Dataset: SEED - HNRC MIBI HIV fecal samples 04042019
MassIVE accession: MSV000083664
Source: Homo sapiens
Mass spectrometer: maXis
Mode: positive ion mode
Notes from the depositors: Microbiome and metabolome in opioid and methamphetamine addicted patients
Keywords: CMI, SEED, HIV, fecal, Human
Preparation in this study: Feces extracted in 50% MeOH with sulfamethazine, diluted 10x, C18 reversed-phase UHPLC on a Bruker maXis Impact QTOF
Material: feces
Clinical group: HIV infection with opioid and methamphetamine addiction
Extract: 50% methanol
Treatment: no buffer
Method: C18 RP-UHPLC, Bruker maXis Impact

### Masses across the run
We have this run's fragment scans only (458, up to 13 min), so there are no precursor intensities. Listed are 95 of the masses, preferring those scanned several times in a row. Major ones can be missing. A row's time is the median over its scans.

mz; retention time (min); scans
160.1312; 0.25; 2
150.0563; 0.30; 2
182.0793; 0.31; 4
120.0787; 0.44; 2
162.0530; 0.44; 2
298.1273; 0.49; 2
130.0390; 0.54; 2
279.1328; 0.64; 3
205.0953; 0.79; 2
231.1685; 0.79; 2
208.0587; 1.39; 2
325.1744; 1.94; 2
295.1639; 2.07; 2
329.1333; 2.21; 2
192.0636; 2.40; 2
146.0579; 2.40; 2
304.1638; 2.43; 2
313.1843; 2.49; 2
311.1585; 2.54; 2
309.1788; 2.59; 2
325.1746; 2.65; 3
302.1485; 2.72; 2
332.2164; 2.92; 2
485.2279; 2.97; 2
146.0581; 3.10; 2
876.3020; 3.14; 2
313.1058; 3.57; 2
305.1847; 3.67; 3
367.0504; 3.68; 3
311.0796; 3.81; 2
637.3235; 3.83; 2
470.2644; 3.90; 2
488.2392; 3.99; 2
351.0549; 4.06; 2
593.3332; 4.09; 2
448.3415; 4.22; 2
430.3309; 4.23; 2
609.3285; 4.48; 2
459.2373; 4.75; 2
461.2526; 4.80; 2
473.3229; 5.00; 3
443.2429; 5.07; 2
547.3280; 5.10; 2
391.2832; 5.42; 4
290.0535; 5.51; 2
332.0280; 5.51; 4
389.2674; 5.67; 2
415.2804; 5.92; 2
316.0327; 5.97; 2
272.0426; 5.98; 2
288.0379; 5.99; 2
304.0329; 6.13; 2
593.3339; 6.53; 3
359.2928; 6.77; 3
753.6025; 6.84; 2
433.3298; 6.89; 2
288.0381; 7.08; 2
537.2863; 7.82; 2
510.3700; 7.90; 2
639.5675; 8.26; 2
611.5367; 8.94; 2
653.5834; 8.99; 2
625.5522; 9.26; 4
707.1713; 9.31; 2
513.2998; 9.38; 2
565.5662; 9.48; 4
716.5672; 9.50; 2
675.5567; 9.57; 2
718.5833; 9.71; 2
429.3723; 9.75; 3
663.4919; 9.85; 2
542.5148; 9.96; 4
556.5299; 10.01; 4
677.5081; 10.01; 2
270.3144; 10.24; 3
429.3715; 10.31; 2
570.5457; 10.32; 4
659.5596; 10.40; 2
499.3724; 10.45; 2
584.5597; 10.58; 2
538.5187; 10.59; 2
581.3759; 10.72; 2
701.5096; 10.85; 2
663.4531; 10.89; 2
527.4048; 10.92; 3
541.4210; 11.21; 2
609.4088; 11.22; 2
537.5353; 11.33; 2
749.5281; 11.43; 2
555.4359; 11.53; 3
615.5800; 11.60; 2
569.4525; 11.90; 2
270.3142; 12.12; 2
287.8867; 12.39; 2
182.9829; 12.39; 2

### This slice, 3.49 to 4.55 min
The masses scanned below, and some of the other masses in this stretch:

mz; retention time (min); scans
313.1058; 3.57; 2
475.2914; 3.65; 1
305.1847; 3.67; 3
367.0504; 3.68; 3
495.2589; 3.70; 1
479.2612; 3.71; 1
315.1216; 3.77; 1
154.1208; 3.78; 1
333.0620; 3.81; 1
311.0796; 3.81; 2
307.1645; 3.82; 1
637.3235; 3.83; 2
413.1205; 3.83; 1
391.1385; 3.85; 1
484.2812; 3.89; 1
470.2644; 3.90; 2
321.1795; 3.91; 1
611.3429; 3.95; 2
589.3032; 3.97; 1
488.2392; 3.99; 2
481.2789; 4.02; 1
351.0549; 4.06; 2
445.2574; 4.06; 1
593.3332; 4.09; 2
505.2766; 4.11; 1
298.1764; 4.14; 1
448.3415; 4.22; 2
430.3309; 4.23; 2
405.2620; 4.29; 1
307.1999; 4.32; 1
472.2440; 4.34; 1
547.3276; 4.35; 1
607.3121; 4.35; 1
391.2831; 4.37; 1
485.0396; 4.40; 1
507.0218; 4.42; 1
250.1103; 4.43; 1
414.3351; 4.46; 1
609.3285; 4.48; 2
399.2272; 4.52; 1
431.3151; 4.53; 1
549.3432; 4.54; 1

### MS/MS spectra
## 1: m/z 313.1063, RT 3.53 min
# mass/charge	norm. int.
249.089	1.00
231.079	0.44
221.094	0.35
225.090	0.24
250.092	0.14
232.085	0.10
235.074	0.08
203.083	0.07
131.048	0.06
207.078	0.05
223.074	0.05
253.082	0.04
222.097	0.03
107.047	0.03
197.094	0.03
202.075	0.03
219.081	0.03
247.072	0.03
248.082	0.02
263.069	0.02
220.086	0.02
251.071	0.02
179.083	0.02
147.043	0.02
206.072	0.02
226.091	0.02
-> Ion C18H17O5+, likely [M+H]+ of C18H16O5; structure open. Estimated probability 0.97.

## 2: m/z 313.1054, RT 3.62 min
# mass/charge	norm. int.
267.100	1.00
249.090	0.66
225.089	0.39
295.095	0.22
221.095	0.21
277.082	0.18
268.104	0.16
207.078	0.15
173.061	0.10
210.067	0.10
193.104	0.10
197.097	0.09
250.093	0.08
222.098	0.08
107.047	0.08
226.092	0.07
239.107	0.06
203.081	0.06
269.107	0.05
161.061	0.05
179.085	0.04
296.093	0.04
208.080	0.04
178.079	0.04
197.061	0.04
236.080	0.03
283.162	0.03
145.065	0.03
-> Precursor loses 2 H2O to 277.082, CH2O2 to 267.100, CH2O2 + H2O to 249.090. Ion C18H17O5+, likely [M+H]+ of C18H16O5; structure open. Estimated probability 0.89.

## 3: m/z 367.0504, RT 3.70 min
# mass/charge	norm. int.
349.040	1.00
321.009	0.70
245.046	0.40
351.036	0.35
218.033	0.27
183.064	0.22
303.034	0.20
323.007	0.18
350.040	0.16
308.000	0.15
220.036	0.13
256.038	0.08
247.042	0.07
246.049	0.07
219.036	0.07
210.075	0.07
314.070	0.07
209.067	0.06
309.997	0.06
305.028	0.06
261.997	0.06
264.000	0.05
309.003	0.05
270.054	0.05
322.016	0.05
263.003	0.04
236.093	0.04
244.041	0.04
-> Precursor loses H2O to 349.040, C2H6O to 321.009, CH2O2 + H2O to 303.034. Formula candidates: C11H16N2O10P+ 0.27. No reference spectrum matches.

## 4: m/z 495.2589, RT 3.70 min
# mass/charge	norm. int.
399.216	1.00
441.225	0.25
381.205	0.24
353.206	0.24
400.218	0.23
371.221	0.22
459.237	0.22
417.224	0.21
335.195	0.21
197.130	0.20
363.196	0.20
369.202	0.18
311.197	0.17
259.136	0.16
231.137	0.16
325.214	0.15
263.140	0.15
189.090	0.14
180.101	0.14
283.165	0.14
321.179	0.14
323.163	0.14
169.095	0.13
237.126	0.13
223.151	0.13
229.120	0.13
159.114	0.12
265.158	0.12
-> Precursor loses 2 H2O to 459.237, 3 H2O to 441.225. Tentative composition C26H39O9+. Estimated probability 0.54.

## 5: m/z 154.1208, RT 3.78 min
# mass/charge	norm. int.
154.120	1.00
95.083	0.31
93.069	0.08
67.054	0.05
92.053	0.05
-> The ion is C9H16NO+. Estimated probability 0.91.

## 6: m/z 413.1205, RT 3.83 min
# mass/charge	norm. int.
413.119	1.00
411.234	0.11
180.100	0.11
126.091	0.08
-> The ion is C20H22NaO8+. Another ion of the same compound would help confirm this.

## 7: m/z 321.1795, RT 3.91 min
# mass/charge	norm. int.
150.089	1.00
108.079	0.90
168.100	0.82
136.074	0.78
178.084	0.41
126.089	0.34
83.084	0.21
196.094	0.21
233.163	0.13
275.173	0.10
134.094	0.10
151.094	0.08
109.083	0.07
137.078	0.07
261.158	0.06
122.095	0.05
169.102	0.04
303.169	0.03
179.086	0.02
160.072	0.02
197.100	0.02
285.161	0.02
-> Ion C17H25N2O4+, likely [M+H]+ of C17H24N2O4; structure open. Estimated probability 0.91.

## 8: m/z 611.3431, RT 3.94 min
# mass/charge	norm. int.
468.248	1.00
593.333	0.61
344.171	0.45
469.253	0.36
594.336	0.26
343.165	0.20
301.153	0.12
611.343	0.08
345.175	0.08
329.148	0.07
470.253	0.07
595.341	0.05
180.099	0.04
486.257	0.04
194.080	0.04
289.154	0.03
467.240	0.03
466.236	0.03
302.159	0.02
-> Ion C33H47N4O7+, likely [M+H]+ of C33H46N4O7; structure open. Estimated probability 0.99.
Candidates for C33H46N4O7 [M+H]+, with the chance of each:
- CCC1C(C=C2NC(Cc3[nH]c(CC4NC(=O)C(C(C)O)=C4C)c(C)c3CCC(=O)O)=C(CCC(=O)O)C2C)NC(=O)C1C: 0.06
- CC=C1C(O)NC(Cc2[nH]c(C=c3[nH]c(=C(O)C4NC(=O)C(C)C4CC)c(C)c3CCC(=O)O)c(CCC(=O)O)c2C)C1C: 0.06
- none of these: 0.88

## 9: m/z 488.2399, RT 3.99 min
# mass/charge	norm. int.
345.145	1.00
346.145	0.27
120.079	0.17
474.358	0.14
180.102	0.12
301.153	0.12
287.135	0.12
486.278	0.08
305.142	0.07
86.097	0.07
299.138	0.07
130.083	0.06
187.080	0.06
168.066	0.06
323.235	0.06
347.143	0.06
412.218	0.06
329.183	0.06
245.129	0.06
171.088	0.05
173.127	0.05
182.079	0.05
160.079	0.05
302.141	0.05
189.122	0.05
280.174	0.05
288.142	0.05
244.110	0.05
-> Tentative composition C25H34N3O7+. A better scan would help confirm this. Estimated probability 0.79.

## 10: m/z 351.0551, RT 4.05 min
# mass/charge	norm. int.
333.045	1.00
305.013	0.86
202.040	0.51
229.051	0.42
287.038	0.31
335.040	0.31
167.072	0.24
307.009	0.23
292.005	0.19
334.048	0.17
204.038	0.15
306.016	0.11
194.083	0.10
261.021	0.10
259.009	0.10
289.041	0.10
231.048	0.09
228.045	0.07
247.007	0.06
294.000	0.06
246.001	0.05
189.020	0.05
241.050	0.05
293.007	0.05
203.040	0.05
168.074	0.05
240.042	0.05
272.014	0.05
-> Precursor loses C2H6O to 305.013, CH2O2 + H2O to 287.038. Formula candidates: C16H16ClN2O3S+ 0.16. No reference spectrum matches.

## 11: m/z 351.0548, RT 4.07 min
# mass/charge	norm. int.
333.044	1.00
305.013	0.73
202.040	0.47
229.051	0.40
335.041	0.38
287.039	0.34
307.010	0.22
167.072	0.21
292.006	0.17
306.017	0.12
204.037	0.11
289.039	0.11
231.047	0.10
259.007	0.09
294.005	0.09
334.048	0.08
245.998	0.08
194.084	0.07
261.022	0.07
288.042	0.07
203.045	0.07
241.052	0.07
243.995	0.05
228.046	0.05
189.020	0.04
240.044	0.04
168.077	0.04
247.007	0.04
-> Precursor loses H2O to 333.044, C2H6O to 305.013. Formula: undetermined. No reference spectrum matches.

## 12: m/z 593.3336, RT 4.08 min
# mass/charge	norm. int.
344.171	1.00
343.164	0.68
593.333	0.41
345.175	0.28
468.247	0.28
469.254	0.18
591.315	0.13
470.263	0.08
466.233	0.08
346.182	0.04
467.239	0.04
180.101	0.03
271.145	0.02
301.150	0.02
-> Ion C33H45N4O6+, likely [M+H]+ of C33H44N4O6; structure open. Estimated probability 0.88.
Candidates for C33H44N4O6 [M+H]+, with the chance of each:
- CCC1=C(C)C(=O)NC1CC1=NC(=Cc2[nH]c(CC3NC(=O)C(CC)C3C)c(C)c2CCC(=O)O)C(CCC(=O)O)=C1C (in silico): 0.12
- CCC=C(C)C(Cc1[nH]c(C=C2N=C(CC3NC(=O)C(C)=C3CC)C(C)=C2CCC(=O)O)c(CCC(=O)O)c1C)NC=O: 0.04
- none of these: 0.84

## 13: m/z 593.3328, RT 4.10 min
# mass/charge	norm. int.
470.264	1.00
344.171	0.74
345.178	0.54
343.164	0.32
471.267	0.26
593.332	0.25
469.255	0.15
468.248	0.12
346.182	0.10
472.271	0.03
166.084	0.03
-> Ion C33H45N4O6+, likely [M+H]+ of C33H44N4O6; structure open. Estimated probability 0.99.
Candidates for C33H44N4O6 [M+H]+, with the chance of each:
- Urobilinogen, CCC1=C(C)C(Cc2[nH]c(Cc3[nH]c(CC4NC(=O)C(C)=C4CC)c(C)c3CCC(=O)O)c(CCC(=O)O)c2C)NC1=O: 0.49
- CCC1=C(C)C(Cc2[nH]c(Cc3[nH]c(CC4NC(=O)C(CC)=C4C)c(C)c3CCC(=O)O)c(CCC(=O)O)c2C)NC1=O: 0.03
- CCC=C(C)C(Cc1[nH]c(C=C2N=C(CC3NC(=O)C(C)=C3CC)C(C)=C2CCC(=O)O)c(CCC(=O)O)c1C)NC=O: 0.03
- none of these: 0.45

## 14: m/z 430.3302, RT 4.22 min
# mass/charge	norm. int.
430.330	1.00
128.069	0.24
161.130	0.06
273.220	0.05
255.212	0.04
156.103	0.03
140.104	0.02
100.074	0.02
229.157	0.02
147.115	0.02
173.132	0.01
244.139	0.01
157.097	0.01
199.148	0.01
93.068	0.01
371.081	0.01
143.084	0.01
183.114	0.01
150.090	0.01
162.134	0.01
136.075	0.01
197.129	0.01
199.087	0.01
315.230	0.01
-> Ion C27H44NO3+, likely [M+H]+ of C27H43NO3; structure open. Estimated probability 0.84. Class: Steroids and steroid derivatives.

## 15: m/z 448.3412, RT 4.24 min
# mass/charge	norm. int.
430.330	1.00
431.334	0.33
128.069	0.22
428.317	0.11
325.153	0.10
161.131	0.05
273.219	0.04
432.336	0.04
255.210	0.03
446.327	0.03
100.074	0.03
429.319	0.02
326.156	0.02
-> The ion is C27H46NO4+. Estimated probability 1.00.

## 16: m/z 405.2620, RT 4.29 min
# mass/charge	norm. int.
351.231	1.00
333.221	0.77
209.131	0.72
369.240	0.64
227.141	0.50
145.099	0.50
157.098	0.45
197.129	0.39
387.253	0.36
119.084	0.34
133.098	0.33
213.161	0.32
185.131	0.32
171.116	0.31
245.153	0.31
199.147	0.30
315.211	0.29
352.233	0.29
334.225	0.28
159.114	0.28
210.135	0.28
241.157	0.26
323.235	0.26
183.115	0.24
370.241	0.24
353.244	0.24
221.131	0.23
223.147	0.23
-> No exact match. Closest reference: 2b-Hydroxycholate, CC(CCC(=O)O)C1CCC2C3C(O)CC4CC(O)C(O)CC4(C)C3CC(O)C12C ([M+H-H2O]+ 407.2792), shifted by -2.0157 (-H2). (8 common, 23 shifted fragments) That gives C24H37O5+. The link is tentative.

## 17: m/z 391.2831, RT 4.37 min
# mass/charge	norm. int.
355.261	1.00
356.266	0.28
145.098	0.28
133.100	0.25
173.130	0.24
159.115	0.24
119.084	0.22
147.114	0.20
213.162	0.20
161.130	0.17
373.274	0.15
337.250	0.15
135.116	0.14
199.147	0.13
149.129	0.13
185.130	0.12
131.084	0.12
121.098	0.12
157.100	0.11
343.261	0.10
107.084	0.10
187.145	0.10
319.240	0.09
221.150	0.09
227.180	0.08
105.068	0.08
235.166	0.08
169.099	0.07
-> The ion is C24H39O4+. Estimated probability 1.00. Class: Steroids and steroid derivatives.

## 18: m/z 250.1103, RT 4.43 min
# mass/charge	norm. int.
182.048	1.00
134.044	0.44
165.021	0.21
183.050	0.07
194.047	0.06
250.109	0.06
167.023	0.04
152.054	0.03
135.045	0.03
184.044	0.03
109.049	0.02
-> Ion C11H16N5S+, likely [M+H]+ of C11H15N5S; structure open. Estimated probability 0.98.
Candidates for C11H15N5S [M+H]+, with the chance of each:
- N-(3-methylbut-2-enyl)-2-methylsulfanyl-7H-purin-6-amine, CSc1nc(NCC=C(C)C)c2[nH]cnc2n1: 0.34
- none of these: 0.66

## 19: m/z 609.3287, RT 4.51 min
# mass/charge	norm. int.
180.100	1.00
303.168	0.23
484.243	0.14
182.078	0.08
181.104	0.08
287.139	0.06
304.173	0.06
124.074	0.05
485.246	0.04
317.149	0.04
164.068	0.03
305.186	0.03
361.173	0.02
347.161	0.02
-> Ion C33H45N4O7+, likely [M+H]+ of C33H44N4O7; structure open. Estimated probability 0.86.

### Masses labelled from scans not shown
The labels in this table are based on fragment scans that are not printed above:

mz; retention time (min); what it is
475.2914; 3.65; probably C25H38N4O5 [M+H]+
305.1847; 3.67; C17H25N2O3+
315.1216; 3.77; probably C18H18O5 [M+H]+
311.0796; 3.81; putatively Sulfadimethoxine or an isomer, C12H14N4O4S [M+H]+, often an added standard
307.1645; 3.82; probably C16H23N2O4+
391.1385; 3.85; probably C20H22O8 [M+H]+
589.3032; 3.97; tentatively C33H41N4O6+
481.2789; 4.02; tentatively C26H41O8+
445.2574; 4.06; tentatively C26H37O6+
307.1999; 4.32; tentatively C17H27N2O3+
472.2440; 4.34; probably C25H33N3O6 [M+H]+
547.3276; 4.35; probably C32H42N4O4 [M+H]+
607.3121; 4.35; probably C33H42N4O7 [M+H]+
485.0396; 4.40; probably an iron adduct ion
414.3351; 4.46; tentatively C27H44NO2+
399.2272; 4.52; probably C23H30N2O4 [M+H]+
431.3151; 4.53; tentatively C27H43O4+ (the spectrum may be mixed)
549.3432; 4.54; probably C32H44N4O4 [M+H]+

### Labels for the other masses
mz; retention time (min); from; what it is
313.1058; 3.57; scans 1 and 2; probably C18H16O5 [M+H]+
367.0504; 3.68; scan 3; not assigned
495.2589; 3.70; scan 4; tentatively C26H39O9+
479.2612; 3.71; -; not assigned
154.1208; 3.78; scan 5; C9H16NO+
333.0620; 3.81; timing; probably [M+Na]+ of the molecule that gives 311.0796 (putatively Sulfadimethoxine or an isomer), often an added standard
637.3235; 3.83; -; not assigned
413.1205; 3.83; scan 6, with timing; probably [M+Na]+ of the molecule that gives 391.1385 (C20H22O8)
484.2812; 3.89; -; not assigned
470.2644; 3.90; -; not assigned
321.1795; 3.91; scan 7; probably C17H24N2O4 [M+H]+
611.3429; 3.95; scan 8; probably C33H46N4O7 [M+H]+
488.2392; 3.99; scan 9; tentatively C25H34N3O7+
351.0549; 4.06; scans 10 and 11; not assigned
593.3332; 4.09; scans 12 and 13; probably C33H44N4O6 [M+H]+
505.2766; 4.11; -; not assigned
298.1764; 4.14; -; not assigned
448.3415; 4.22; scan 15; C27H46NO4+
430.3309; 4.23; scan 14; probably C27H43NO3 [M+H]+
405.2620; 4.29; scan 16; C24H37O5+
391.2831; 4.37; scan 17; C24H39O4+
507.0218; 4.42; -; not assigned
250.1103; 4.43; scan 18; probably C11H15N5S [M+H]+
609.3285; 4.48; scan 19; probably C33H44N4O7 [M+H]+

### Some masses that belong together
- At 3.81 min, 2 masses probably come from one molecule, putatively Sulfadimethoxine or an isomer (C12H14N4O4S), often an added standard: 311.0796 [M+H]+ and 333.0620 [M+Na]+.
- At 3.85 min, 2 masses probably come from one molecule, C20H22O8: 391.1385 [M+H]+ and 413.1205 [M+Na]+.